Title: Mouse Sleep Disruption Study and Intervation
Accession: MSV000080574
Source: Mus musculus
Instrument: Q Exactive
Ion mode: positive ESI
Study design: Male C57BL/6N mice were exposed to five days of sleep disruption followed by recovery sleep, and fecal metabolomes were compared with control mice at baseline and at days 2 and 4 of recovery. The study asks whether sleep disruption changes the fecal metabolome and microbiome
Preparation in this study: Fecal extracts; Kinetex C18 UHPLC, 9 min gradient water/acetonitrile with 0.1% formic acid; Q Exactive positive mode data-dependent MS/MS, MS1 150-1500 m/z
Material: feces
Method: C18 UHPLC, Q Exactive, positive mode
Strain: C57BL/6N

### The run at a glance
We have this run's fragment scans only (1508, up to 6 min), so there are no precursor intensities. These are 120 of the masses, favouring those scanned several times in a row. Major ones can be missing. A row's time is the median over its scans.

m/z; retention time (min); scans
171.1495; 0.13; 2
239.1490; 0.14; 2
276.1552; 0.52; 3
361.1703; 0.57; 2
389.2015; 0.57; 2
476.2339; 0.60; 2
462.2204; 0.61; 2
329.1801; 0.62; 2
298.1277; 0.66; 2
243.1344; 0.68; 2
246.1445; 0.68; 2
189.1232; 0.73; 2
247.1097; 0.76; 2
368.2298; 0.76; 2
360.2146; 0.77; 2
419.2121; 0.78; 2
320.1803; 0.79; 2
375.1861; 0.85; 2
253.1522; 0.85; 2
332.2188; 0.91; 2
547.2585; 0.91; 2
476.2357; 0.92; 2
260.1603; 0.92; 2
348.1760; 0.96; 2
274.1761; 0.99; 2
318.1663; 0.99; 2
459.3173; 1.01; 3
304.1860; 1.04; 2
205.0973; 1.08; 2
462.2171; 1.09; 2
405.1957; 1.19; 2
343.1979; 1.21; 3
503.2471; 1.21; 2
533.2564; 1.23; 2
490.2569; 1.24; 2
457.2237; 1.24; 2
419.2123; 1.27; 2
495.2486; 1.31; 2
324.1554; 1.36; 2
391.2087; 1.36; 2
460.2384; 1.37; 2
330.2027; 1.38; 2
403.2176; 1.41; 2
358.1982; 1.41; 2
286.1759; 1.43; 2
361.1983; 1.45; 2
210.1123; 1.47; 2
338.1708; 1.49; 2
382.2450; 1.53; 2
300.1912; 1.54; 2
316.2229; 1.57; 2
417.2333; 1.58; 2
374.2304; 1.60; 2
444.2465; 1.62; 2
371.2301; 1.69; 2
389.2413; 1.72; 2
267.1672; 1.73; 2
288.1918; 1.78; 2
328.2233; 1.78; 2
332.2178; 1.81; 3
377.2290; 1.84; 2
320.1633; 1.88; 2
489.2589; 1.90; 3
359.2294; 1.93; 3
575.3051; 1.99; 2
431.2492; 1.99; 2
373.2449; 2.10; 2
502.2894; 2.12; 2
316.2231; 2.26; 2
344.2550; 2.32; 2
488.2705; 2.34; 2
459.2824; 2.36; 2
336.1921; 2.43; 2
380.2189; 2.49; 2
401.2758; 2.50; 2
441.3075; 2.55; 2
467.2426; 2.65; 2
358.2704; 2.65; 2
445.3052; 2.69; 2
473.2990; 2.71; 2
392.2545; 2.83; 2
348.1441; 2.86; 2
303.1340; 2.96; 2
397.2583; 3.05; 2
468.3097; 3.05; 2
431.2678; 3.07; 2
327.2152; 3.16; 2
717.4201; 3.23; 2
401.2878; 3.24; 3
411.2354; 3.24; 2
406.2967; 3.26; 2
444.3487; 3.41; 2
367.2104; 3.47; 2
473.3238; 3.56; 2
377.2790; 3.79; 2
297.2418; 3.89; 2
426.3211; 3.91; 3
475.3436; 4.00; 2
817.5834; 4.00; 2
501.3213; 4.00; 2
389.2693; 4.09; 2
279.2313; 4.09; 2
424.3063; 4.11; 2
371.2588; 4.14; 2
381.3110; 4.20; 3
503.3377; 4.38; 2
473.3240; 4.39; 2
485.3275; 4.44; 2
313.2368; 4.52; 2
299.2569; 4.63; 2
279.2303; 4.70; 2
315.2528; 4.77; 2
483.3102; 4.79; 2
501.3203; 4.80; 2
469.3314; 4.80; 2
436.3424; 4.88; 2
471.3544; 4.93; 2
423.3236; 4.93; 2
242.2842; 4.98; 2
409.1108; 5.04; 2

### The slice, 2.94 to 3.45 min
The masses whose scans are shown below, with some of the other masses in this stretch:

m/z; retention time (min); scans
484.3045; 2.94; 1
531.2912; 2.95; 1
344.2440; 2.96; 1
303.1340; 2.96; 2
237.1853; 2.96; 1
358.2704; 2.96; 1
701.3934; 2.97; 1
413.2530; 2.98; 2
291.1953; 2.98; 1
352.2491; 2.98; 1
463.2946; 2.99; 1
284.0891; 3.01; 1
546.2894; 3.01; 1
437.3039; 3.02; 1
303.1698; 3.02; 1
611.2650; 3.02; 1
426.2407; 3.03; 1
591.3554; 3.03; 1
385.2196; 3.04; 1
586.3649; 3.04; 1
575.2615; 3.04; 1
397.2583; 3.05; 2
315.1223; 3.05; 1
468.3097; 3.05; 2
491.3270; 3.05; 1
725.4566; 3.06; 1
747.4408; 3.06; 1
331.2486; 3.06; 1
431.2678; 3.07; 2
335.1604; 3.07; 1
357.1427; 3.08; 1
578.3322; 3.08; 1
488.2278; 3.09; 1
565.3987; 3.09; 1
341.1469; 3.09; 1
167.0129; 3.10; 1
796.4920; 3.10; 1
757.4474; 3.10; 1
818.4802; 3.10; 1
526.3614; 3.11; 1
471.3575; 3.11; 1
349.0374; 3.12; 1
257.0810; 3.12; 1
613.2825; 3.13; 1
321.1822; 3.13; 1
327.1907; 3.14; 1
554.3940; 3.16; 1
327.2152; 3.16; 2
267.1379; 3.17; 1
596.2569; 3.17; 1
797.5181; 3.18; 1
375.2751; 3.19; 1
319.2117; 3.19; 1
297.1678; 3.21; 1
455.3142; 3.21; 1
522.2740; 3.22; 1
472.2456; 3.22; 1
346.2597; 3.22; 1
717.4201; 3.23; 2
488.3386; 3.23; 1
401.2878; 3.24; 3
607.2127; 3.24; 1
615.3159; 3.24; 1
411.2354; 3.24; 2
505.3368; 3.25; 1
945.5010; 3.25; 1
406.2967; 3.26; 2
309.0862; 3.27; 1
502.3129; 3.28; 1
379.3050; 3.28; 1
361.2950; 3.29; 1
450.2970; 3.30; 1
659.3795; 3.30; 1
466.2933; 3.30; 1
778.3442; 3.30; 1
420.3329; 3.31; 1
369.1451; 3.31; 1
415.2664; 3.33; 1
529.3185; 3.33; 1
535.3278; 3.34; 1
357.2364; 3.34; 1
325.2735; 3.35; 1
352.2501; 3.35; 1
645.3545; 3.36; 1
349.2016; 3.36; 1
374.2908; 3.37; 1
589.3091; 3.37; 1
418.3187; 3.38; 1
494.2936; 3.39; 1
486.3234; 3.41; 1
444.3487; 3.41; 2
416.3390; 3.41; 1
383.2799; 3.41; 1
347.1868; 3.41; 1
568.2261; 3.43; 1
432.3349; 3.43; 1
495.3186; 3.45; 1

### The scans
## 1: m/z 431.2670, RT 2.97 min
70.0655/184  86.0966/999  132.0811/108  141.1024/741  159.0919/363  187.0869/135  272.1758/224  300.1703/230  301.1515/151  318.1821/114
C23H35N4O4+; most likely C23H34N4O4 as [M+H]+. No structure assigned.
Structure candidates for C23H34N4O4 [M+H]+, most likely first: 0.06 CCC(C)C(N)C(=O)NC(Cc1c[nH]c2ccccc12)C(=O)NC(C(=O)O)C(C)CC | 0.04 CCC(C)C(NC(=O)C(Cc1c[nH]c2ccccc12)NC(=O)C(N)CC(C)C)C(=O)O | 0.90 something else
Peak assignments: m/z 70.0655 C4H8N+ | m/z 86.0966 C5H12N+ | m/z 132.0811 C9H10N+ | m/z 141.1024 C7H13N2O+ | m/z 159.0919 C10H11N2+ | m/z 187.0869 C11H11N2O+ | m/z 272.1758 C16H22N3O+ | m/z 300.1703 C17H22N3O2+ | m/z 318.1821 C17H24N3O3+

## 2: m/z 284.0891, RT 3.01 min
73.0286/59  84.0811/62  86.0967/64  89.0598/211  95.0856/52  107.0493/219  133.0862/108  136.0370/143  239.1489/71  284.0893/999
Best ion formula, uncertain: C14H15NNaO4+.
Structure candidates for C14H15NO4 [M+Na]+, most likely first: 0.12 O=C(CCc1ccc(O)cc1)N1CCC2OC2C1=O (in silico) | 0.88 something else
Peak assignments: m/z 73.0286 C3H5O2+ | m/z 84.0811 C5H10N+ | m/z 95.0856 C7H11+ | m/z 107.0493 C7H7O+ | m/z 136.0370 C5H7NNaO2+ | m/z 284.0893 C14H15NNaO4+ (precursor)

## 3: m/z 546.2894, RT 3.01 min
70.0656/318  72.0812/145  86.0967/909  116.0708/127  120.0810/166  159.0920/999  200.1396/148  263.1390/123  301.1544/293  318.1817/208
C27H40N5O7+; most likely C27H39N5O7 as [M+H]+. No structure assigned. Class: Polypeptides. A better scan would help confirm this.
Peak assignments: m/z 70.0656 C4H8N+ | m/z 72.0812 C4H10N+ | m/z 86.0967 C5H12N+ | m/z 116.0708 C5H10NO2+ | m/z 159.0920 C10H11N2+ | m/z 200.1396 C9H18N3O2+ | m/z 263.1390 C14H19N2O3+ | m/z 301.1544 C17H21N2O3+ | m/z 318.1817 C17H24N3O3+

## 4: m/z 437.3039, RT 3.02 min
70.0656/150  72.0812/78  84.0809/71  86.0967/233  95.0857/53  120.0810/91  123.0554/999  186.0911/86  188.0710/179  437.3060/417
By mass alone: 95.0857 C7H11+, 86.0967 C5H12N+, 84.0809 C5H10N+, 72.0812 C4H10N+, 70.0656 C4H8N+.

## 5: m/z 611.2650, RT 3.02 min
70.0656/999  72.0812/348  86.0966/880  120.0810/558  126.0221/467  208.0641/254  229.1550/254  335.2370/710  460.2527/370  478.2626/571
Best ion formula, uncertain: C26H47N2O10S2+.
Peak assignments: m/z 70.0656 C4H8N+ | m/z 72.0812 C4H10N+ | m/z 86.0966 C5H12N+ | m/z 126.0221 C2H8NO3S+ | m/z 208.0641 C7H14NO4S+ | m/z 229.1550 C11H21N2O3+ | m/z 478.2626 C22H40NO10+

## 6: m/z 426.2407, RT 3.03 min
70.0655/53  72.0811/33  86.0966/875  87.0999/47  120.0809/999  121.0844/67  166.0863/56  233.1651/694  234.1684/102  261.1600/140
C24H32N3O4+; most likely C24H31N3O4 as [M+H]+. No structure assigned. Class: Polypeptides.
Structure candidates for C24H31N3O4 [M+H]+, most likely first: 0.25 Phe-Leu-Phe, CC(C)CC(NC(=O)C(N)Cc1ccccc1)C(=O)NC(Cc1ccccc1)C(=O)O | 0.14 Leu-Phe-Phe, CC(C)CC(N)C(=O)NC(Cc1ccccc1)C(=O)NC(Cc1ccccc1)C(=O)O | 0.04 Phe-Phe-Leu, CC(C)CC(NC(=O)C(Cc1ccccc1)NC(=O)C(N)Cc1ccccc1)C(=O)O | 0.03 Phe-Ile-Phe, CCC(C)C(NC(=O)C(N)Cc1ccccc1)C(=O)NC(Cc1ccccc1)C(=O)O | 0.54 something else
Peak assignments: m/z 70.0655 C4H8N+ | m/z 86.0966 C5H12N+ | m/z 166.0863 C9H12NO2+ | m/z 233.1651 C14H21N2O+ | m/z 261.1600 C15H21N2O2+

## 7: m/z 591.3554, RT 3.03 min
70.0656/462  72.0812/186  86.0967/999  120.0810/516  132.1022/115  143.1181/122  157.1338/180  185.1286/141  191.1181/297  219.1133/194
By mass alone: 86.0967 C5H12N+, 72.0812 C4H10N+, 70.0656 C4H8N+.

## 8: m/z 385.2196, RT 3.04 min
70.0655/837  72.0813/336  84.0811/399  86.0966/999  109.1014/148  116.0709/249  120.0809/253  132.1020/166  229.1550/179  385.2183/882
By mass alone: 116.0709 C5H10NO2+, 109.1014 C8H13+, 86.0966 C5H12N+, 84.0811 C5H10N+, 72.0813 C4H10N+, 70.0655 C4H8N+.

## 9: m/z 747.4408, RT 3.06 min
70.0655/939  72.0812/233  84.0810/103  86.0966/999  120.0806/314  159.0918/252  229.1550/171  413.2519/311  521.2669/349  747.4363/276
C34H60N8NaO9+; most likely C34H60N8O9 as [M+Na]+. No structure assigned. Another ion of the same compound would help confirm this.
Peak assignments: m/z 70.0655 C4H8N+ | m/z 72.0812 C4H10N+ | m/z 84.0810 C5H10N+ | m/z 86.0966 C5H12N+ | m/z 159.0918 C10H11N2+ | m/z 747.4363 C34H60N8NaO9+ (precursor)

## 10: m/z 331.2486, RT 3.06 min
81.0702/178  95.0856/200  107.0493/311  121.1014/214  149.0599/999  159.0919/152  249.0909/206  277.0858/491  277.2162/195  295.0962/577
Mass differences fit 3 H2O to 277.2162. By mass alone: 159.0919 C10H11N2+, 121.1014 C9H13+, 95.0856 C7H11+, 81.0702 C6H9+.

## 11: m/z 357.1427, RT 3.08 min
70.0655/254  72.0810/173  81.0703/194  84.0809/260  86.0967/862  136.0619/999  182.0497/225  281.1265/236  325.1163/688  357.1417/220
Mass differences fit CH4O to 325.1163. By mass alone: 86.0967 C5H12N+, 84.0809 C5H10N+, 81.0703 C6H9+, 72.0810 C4H10N+, 70.0655 C4H8N+.

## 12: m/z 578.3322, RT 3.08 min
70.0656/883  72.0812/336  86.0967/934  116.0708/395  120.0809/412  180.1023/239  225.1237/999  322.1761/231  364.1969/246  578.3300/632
By mass alone: 116.0708 C5H10NO2+, 86.0967 C5H12N+, 72.0812 C4H10N+, 70.0656 C4H8N+.

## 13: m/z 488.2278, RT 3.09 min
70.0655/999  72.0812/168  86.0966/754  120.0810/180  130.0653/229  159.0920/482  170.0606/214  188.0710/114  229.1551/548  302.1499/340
[M+H]+ of C27H29N5O4; probably NC(Cc1c[nH]c2ccccc12)C(=O)N1CCCC1C(=O)NC(Cc1c[nH]c2ccccc12)C(=O)O or a near isomer.
Peak assignments: m/z 70.0655 C4H8N+ | m/z 72.0812 C4H10N+ | m/z 86.0966 C5H12N+ | m/z 130.0653 C9H8N+ | m/z 159.0920 C10H11N2+ | m/z 170.0606 C11H8NO+ | m/z 188.0710 C11H10NO2+ | m/z 229.1551 C11H21N2O3+ | m/z 302.1499 C16H20N3O3+

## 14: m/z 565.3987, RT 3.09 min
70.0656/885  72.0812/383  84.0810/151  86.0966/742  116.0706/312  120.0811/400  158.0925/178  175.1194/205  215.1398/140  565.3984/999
Best ion formula, uncertain: C30H53N4O6+. This spectrum alone may not be enough to confirm it.
Peak assignments: m/z 70.0656 C4H8N+ | m/z 72.0812 C4H10N+ | m/z 84.0810 C5H10N+ | m/z 86.0966 C5H12N+ | m/z 116.0706 C5H10NO2+ | m/z 158.0925 C6H12N3O2+ | m/z 175.1194 C6H15N4O2+ | m/z 215.1398 C10H19N2O3+ | m/z 565.3984 C30H53N4O6+ (precursor)

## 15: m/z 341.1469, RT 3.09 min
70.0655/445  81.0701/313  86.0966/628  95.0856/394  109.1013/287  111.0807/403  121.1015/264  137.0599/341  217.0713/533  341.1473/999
By mass alone: 121.1015 C9H13+, 109.1013 C8H13+, 95.0856 C7H11+, 86.0966 C5H12N+, 81.0701 C6H9+, 70.0655 C4H8N+.

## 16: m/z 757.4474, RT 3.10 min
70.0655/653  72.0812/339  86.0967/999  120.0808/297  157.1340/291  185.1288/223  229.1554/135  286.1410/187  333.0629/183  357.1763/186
By mass alone: 157.1340 C8H17N2O+, 86.0967 C5H12N+, 72.0812 C4H10N+, 70.0655 C4H8N+.

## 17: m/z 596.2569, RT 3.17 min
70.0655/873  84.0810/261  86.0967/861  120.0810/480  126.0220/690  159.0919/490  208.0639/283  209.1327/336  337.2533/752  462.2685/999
Tentatively 3-Sulfocholyltaurine, CC(CCC(=O)NCCS(=O)(=O)O)C1CCC2C3C(O)CC4CC(OS(=O)(=O)O)CCC4(C)C3CC(O)C12C or a related isomer (C26H45NO10S2, [M+H]+). Class: Steroids and steroid derivatives.
Structure candidates for C26H45NO10S2 [M+H]+, most likely first: 0.13 3-Sulfocholyltaurine, CC(CCC(=O)NCCS(=O)(=O)O)C1CCC2C3C(O)CC4CC(OS(=O)(=O)O)CCC4(C)C3CC(O)C12C | 0.07 CC(CCC(=O)NCCS(=O)(=O)O)C1CCC2C3C(OS(=O)(=O)O)CC4CC(O)CCC4(C)C3CC(O)C12C | 0.03 CC(CCC(=O)NCCS(=O)(=O)O)C1CCC2C3C(OS(=O)(=O)O)C(O)C4CC(O)CCC4(C)C3CCC12C | 0.77 something else
Peak assignments: m/z 70.0655 C4H8N+ | m/z 84.0810 C5H10N+ | m/z 86.0967 C5H12N+ | m/z 126.0220 C2H8NO3S+ | m/z 208.0639 C7H14NO4S+ | m/z 209.1327 C16H17+ | m/z 337.2533 C24H33O+

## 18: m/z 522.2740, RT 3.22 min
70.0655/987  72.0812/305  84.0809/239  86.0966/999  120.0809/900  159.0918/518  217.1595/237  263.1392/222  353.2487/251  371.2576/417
Best ion formula, uncertain: C28H36N5O5+.
Peak assignments: m/z 70.0655 C4H8N+ | m/z 72.0812 C4H10N+ | m/z 84.0809 C5H10N+ | m/z 86.0966 C5H12N+ | m/z 159.0918 C10H11N2+ | m/z 217.1595 C15H21O+ | m/z 263.1392 C14H19N2O3+ | m/z 353.2487 C24H33O2+

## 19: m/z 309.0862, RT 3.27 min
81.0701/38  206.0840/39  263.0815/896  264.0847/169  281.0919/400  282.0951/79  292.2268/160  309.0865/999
[M+H]+ of C17H12N2O4, probably Flazin, O=C(O)c1cc2c([nH]c3ccccc32)c(-c2ccc(CO)o2)n1. Class: Harmala alkaloids.
Structure candidates for C17H12N2O4 [M+H]+, most likely first: 0.79 Flazin, O=C(O)c1cc2c([nH]c3ccccc32)c(-c2ccc(CO)o2)n1 | 0.21 something else
Peak assignments: m/z 263.0815 C16H11N2O2+ loss of CH2O2 | m/z 281.0919 C16H13N2O3+ loss of CO | m/z 309.0865 C17H13N2O4+ (precursor)

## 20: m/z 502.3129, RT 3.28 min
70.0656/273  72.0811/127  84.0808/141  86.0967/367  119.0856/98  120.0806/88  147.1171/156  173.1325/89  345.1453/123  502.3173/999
Candidate ion formulas, none certain: C24H44N3O8+ 0.09. By mass alone: 173.1325 C13H17+, 147.1171 C11H15+, 119.0856 C9H11+, 86.0967 C5H12N+, 84.0808 C5H10N+, 72.0811 C4H10N+, 70.0656 C4H8N+.

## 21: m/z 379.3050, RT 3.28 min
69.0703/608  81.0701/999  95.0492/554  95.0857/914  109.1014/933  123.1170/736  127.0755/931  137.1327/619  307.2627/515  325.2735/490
Mass differences fit 3 H2O to 325.2735. By mass alone: 137.1327 C10H17+, 123.1170 C9H15+, 109.1014 C8H13+, 95.0857 C7H11+, 81.0701 C6H9+, 69.0703 C5H9+.

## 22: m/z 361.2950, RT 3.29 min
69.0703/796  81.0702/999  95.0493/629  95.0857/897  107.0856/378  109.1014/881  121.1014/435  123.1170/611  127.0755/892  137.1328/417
By mass alone: 137.1328 C10H17+, 123.1170 C9H15+, 121.1014 C9H13+, 109.1014 C8H13+, 107.0856 C8H11+, 95.0857 C7H11+, 81.0702 C6H9+, 69.0703 C5H9+.

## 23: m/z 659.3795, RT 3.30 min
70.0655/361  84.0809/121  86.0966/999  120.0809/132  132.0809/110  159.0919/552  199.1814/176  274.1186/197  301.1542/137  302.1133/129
By mass alone: 159.0919 C10H11N2+, 132.0809 C9H10N+, 86.0966 C5H12N+, 84.0809 C5H10N+, 70.0655 C4H8N+.

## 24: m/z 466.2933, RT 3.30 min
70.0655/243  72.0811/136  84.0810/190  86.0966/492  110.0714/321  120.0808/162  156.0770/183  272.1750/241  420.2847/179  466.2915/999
Candidate ion formulas, none certain: C24H40N3O6+ 0.15. By mass alone: 86.0966 C5H12N+, 84.0810 C5H10N+, 72.0811 C4H10N+, 70.0655 C4H8N+.

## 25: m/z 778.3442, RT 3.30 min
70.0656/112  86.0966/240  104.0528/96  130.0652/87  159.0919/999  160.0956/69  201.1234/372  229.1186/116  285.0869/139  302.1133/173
By mass alone: 159.0919 C10H11N2+, 130.0652 C9H8N+, 86.0966 C5H12N+, 70.0656 C4H8N+.

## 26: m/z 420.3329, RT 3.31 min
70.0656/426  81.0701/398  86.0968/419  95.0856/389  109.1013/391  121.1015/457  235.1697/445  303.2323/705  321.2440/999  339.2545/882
Candidate ion formulas, none certain: C22H46NO6+ 0.30. By mass alone: 121.1015 C9H13+, 109.1013 C8H13+, 95.0856 C7H11+, 86.0968 C5H12N+, 81.0701 C6H9+, 70.0656 C4H8N+.

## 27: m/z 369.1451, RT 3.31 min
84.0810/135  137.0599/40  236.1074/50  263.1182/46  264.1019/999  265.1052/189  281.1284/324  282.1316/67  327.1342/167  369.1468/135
C20H21N2O5+; most likely C20H20N2O5 as [M+H]+. No structure assigned.
Structure candidates for C20H20N2O5 [M+H]+, most likely first: 0.15 CC(=O)NC(CCCCN1C(=O)c2cccc3cccc(c23)C1=O)C(=O)O (in silico) | 0.85 something else
Peak assignments: m/z 84.0810 C5H10N+ | m/z 236.1074 C16H14NO+ | m/z 263.1182 C17H15N2O+ | m/z 264.1019 C17H14NO2+ | m/z 281.1284 C17H17N2O2+ loss of C3H4O3 | m/z 327.1342 C18H19N2O4+ loss of C2H2O | m/z 369.1468 C20H21N2O5+ (precursor)

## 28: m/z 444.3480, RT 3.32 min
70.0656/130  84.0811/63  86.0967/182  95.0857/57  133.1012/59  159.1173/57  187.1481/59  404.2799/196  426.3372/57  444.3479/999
Best ion formula, uncertain: C28H46NO3+.
Peak assignments: m/z 70.0656 C4H8N+ | m/z 84.0811 C5H10N+ | m/z 86.0967 C5H12N+ | m/z 95.0857 C7H11+ | m/z 133.1012 C10H13+ | m/z 159.1173 C12H15+ | m/z 187.1481 C14H19+ | m/z 426.3372 C28H44NO2+ loss of H2O | m/z 444.3479 C28H46NO3+ (precursor)

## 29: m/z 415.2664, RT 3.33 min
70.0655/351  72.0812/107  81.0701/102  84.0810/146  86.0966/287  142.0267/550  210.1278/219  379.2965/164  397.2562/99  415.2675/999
Mass differences fit H2O to 397.2562. By mass alone: 86.0966 C5H12N+, 84.0810 C5H10N+, 81.0701 C6H9+, 72.0812 C4H10N+, 70.0655 C4H8N+.

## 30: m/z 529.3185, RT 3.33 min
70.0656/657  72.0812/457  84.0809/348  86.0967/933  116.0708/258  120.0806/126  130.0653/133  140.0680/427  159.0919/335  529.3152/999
By mass alone: 159.0919 C10H11N2+, 130.0653 C9H8N+, 116.0708 C5H10NO2+, 86.0967 C5H12N+, 84.0809 C5H10N+, 72.0812 C4H10N+, 70.0656 C4H8N+.

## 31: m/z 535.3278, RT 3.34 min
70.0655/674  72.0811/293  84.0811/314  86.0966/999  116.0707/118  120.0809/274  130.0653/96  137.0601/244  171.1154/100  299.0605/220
By mass alone: 130.0653 C9H8N+, 116.0707 C5H10NO2+, 86.0966 C5H12N+, 84.0811 C5H10N+, 72.0811 C4H10N+, 70.0655 C4H8N+.

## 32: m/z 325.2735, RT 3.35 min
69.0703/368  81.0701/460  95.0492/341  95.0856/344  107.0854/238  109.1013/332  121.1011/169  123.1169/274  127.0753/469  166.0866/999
By mass alone: 123.1169 C9H15+, 121.1011 C9H13+, 109.1013 C8H13+, 107.0854 C8H11+, 95.0856 C7H11+, 81.0701 C6H9+, 69.0703 C5H9+.

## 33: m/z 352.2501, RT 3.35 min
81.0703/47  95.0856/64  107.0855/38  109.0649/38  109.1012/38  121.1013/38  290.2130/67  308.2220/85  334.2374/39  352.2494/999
Best ion formula, uncertain: C20H34NO4+.
Peak assignments: m/z 81.0703 C6H9+ | m/z 95.0856 C7H11+ | m/z 107.0855 C8H11+ | m/z 109.0649 C7H9O+ | m/z 109.1012 C8H13+ | m/z 121.1013 C9H13+ | m/z 290.2130 C18H28NO2+ loss of C2H6O2 | m/z 308.2220 C18H30NO3+ loss of C2H4O | m/z 334.2374 C20H32NO3+ loss of H2O | m/z 352.2494 C20H34NO4+ (precursor)

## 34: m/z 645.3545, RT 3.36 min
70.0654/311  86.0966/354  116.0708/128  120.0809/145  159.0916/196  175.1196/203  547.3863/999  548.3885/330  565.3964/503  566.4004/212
Mass differences fit SO3 to 565.3964. By mass alone: 159.0916 C10H11N2+, 116.0708 C5H10NO2+, 86.0966 C5H12N+, 70.0654 C4H8N+.

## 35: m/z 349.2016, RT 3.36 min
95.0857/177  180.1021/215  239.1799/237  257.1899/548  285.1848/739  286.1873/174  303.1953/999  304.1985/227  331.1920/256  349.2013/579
Mass differences fit H2O to 331.1920, CH2O2 to 303.1953, CH2O2 + H2O to 285.1848. By mass alone: 95.0857 C7H11+.

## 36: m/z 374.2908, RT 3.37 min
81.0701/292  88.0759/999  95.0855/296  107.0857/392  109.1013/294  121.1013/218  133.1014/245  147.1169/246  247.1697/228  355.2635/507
By mass alone: 147.1169 C11H15+, 133.1014 C10H13+, 121.1013 C9H13+, 109.1013 C8H13+, 107.0857 C8H11+, 95.0855 C7H11+, 88.0759 C4H10NO+, 81.0701 C6H9+.

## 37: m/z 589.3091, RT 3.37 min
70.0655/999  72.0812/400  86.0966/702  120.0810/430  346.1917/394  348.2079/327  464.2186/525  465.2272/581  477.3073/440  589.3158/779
By mass alone: 86.0966 C5H12N+, 72.0812 C4H10N+, 70.0655 C4H8N+.

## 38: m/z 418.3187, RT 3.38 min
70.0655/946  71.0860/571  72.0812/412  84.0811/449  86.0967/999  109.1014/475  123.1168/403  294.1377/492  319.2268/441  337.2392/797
Candidate ion formulas, none certain: C22H44NO6+ 0.23. By mass alone: 123.1168 C9H15+, 109.1014 C8H13+, 86.0967 C5H12N+, 84.0811 C5H10N+, 72.0812 C4H10N+, 71.0860 C5H11+, 70.0655 C4H8N+.

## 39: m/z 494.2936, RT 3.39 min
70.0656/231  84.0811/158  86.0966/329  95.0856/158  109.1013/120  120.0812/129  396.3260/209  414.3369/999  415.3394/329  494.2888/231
C27H44NO5S+; most likely C27H43NO5S as [M+H]+. No structure assigned. A better scan would help confirm this.
Peak assignments: m/z 70.0656 C4H8N+ | m/z 84.0811 C5H10N+ | m/z 86.0966 C5H12N+ | m/z 95.0856 C7H11+ | m/z 109.1013 C8H13+ | m/z 396.3260 C27H42NO+ loss of H2O4S | m/z 414.3369 C27H44NO2+ loss of SO3 | m/z 494.2888 C27H44NO5S+ (precursor)

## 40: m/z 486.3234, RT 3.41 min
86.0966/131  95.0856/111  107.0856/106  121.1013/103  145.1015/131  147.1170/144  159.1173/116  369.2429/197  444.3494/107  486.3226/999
Candidate ion formulas, none certain: C29H44NO5+ 0.20. By mass alone: 159.1173 C12H15+, 147.1170 C11H15+, 145.1015 C11H13+, 121.1013 C9H13+, 107.0856 C8H11+, 95.0856 C7H11+, 86.0966 C5H12N+.

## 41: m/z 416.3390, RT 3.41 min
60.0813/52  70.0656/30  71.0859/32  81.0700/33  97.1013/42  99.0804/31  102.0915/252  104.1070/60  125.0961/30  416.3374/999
Best ion formula, uncertain: C23H46NO5+.
Peak assignments: m/z 60.0813 C3H10N+ | m/z 70.0656 C4H8N+ | m/z 71.0859 C5H11+ | m/z 81.0700 C6H9+ | m/z 97.1013 C7H13+ | m/z 99.0804 C6H11O+ | m/z 102.0915 C5H12NO+ | m/z 104.1070 C5H14NO+ | m/z 125.0961 C8H13O+ | m/z 416.3374 C23H46NO5+ (precursor)

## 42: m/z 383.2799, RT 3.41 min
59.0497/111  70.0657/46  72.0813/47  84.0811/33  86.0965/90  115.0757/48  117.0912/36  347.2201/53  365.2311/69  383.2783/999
By mass alone: 86.0965 C5H12N+, 84.0811 C5H10N+, 72.0813 C4H10N+, 70.0657 C4H8N+, 59.0497 C3H7O+.

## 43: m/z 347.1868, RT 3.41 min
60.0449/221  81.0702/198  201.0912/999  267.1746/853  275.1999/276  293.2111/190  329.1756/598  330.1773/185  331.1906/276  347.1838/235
Candidate ion formulas, none certain: C21H23N4O+ 0.70. If right, neutral C21H22N4O, [M+H]+. If C21H23N4O+: assigned product ions: 329.1756 C21H21N4+, 81.0702 C6H9+, 60.0449 C2H6NO+. Mass differences fit H2O to 329.1756.

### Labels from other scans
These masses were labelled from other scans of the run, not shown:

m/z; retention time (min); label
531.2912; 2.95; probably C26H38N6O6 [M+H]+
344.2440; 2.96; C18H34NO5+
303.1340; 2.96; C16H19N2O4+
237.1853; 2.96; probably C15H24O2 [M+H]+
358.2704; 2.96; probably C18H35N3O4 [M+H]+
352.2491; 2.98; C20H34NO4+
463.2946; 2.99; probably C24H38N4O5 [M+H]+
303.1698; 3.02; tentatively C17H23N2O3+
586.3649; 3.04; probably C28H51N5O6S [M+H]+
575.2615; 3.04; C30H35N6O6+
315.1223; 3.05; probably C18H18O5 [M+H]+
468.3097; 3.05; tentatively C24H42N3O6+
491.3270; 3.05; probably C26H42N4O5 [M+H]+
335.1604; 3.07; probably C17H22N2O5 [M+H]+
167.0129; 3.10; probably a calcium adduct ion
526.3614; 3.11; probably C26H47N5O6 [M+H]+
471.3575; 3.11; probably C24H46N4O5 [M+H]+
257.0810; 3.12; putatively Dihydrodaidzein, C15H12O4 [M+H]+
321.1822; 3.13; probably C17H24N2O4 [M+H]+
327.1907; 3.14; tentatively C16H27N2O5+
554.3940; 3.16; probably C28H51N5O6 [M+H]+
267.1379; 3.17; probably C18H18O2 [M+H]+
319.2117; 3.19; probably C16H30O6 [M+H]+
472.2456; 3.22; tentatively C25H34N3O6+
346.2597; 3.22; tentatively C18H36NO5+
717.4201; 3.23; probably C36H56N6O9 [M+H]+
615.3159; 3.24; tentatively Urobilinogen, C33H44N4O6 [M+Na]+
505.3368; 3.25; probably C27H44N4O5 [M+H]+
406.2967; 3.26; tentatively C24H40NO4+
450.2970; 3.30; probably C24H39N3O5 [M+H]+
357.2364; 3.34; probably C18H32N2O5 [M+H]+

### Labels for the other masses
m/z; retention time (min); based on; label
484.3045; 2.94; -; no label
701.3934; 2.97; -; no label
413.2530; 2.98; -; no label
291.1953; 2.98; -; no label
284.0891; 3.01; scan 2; tentatively C14H15NNaO4+
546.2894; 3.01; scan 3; probably C27H39N5O7 [M+H]+
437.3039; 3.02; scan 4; no label
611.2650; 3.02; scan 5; tentatively C26H47N2O10S2+
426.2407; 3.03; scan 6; probably C24H31N3O4 [M+H]+
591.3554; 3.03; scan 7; no label
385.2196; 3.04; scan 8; no label
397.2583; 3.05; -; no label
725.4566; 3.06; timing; probably [M+H]+ of the molecule that gives 747.4408 (C34H60N8O9)
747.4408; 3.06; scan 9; probably C34H60N8O9 [M+Na]+
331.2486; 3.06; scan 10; no label
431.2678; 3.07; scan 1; probably C23H34N4O4 [M+H]+
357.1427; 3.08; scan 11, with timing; probably [M+Na]+ of the molecule that gives 335.1604 (C17H22N2O5)
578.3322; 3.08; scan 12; no label
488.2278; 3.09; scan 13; likely NC(Cc1c[nH]c2ccccc12)C(=O)N1CCCC1C(=O)NC(Cc1c[nH]c2ccccc12)C(=O)O or an isomer, C27H29N5O4 [M+H]+
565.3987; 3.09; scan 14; tentatively C30H53N4O6+
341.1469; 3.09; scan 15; no label
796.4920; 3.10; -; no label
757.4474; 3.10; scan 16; no label
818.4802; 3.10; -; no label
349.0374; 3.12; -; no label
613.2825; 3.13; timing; probably [M+NH4]+ of the molecule that gives 596.2569 (tentatively 3-Sulfocholyltaurine or an isomer)
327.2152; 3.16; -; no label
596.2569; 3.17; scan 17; tentatively 3-Sulfocholyltaurine or an isomer, C26H45NO10S2 [M+H]+
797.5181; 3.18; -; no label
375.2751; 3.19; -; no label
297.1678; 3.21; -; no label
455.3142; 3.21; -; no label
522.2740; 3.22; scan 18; tentatively C28H36N5O5+
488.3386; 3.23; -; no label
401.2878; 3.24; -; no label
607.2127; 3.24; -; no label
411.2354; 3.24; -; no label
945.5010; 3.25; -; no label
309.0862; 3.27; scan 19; likely Flazin, C17H12N2O4 [M+H]+
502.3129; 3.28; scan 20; no label
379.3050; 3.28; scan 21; no label
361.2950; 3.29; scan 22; no label
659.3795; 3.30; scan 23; no label
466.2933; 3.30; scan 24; no label
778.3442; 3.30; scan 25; no label
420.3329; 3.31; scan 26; no label
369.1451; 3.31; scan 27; probably C20H20N2O5 [M+H]+
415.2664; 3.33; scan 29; no label
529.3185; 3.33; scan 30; no label
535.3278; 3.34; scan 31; no label
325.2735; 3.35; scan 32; no label
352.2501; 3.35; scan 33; tentatively C20H34NO4+
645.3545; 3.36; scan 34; no label
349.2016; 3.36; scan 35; no label
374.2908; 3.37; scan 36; no label
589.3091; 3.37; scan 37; no label
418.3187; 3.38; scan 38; no label
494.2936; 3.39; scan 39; probably C27H43NO5S [M+H]+
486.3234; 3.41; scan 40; no label
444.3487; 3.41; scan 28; tentatively C28H46NO3+
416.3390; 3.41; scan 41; tentatively C23H46NO5+
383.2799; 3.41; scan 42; no label
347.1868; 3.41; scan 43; no label
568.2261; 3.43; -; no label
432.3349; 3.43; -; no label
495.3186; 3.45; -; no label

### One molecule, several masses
- At 3.06 min, 2 masses probably come from one molecule, C34H60N8O9: 747.4408 [M+Na]+ and 725.4566 [M+H]+.
- At 3.07 min, 2 masses probably come from one molecule, C17H22N2O5: 335.1604 [M+H]+ and 357.1427 [M+Na]+.
- At 3.17 min, 2 masses probably come from one molecule, tentatively 3-Sulfocholyltaurine or an isomer (C26H45NO10S2): 596.2569 [M+H]+ and 613.2825 [M+NH4]+.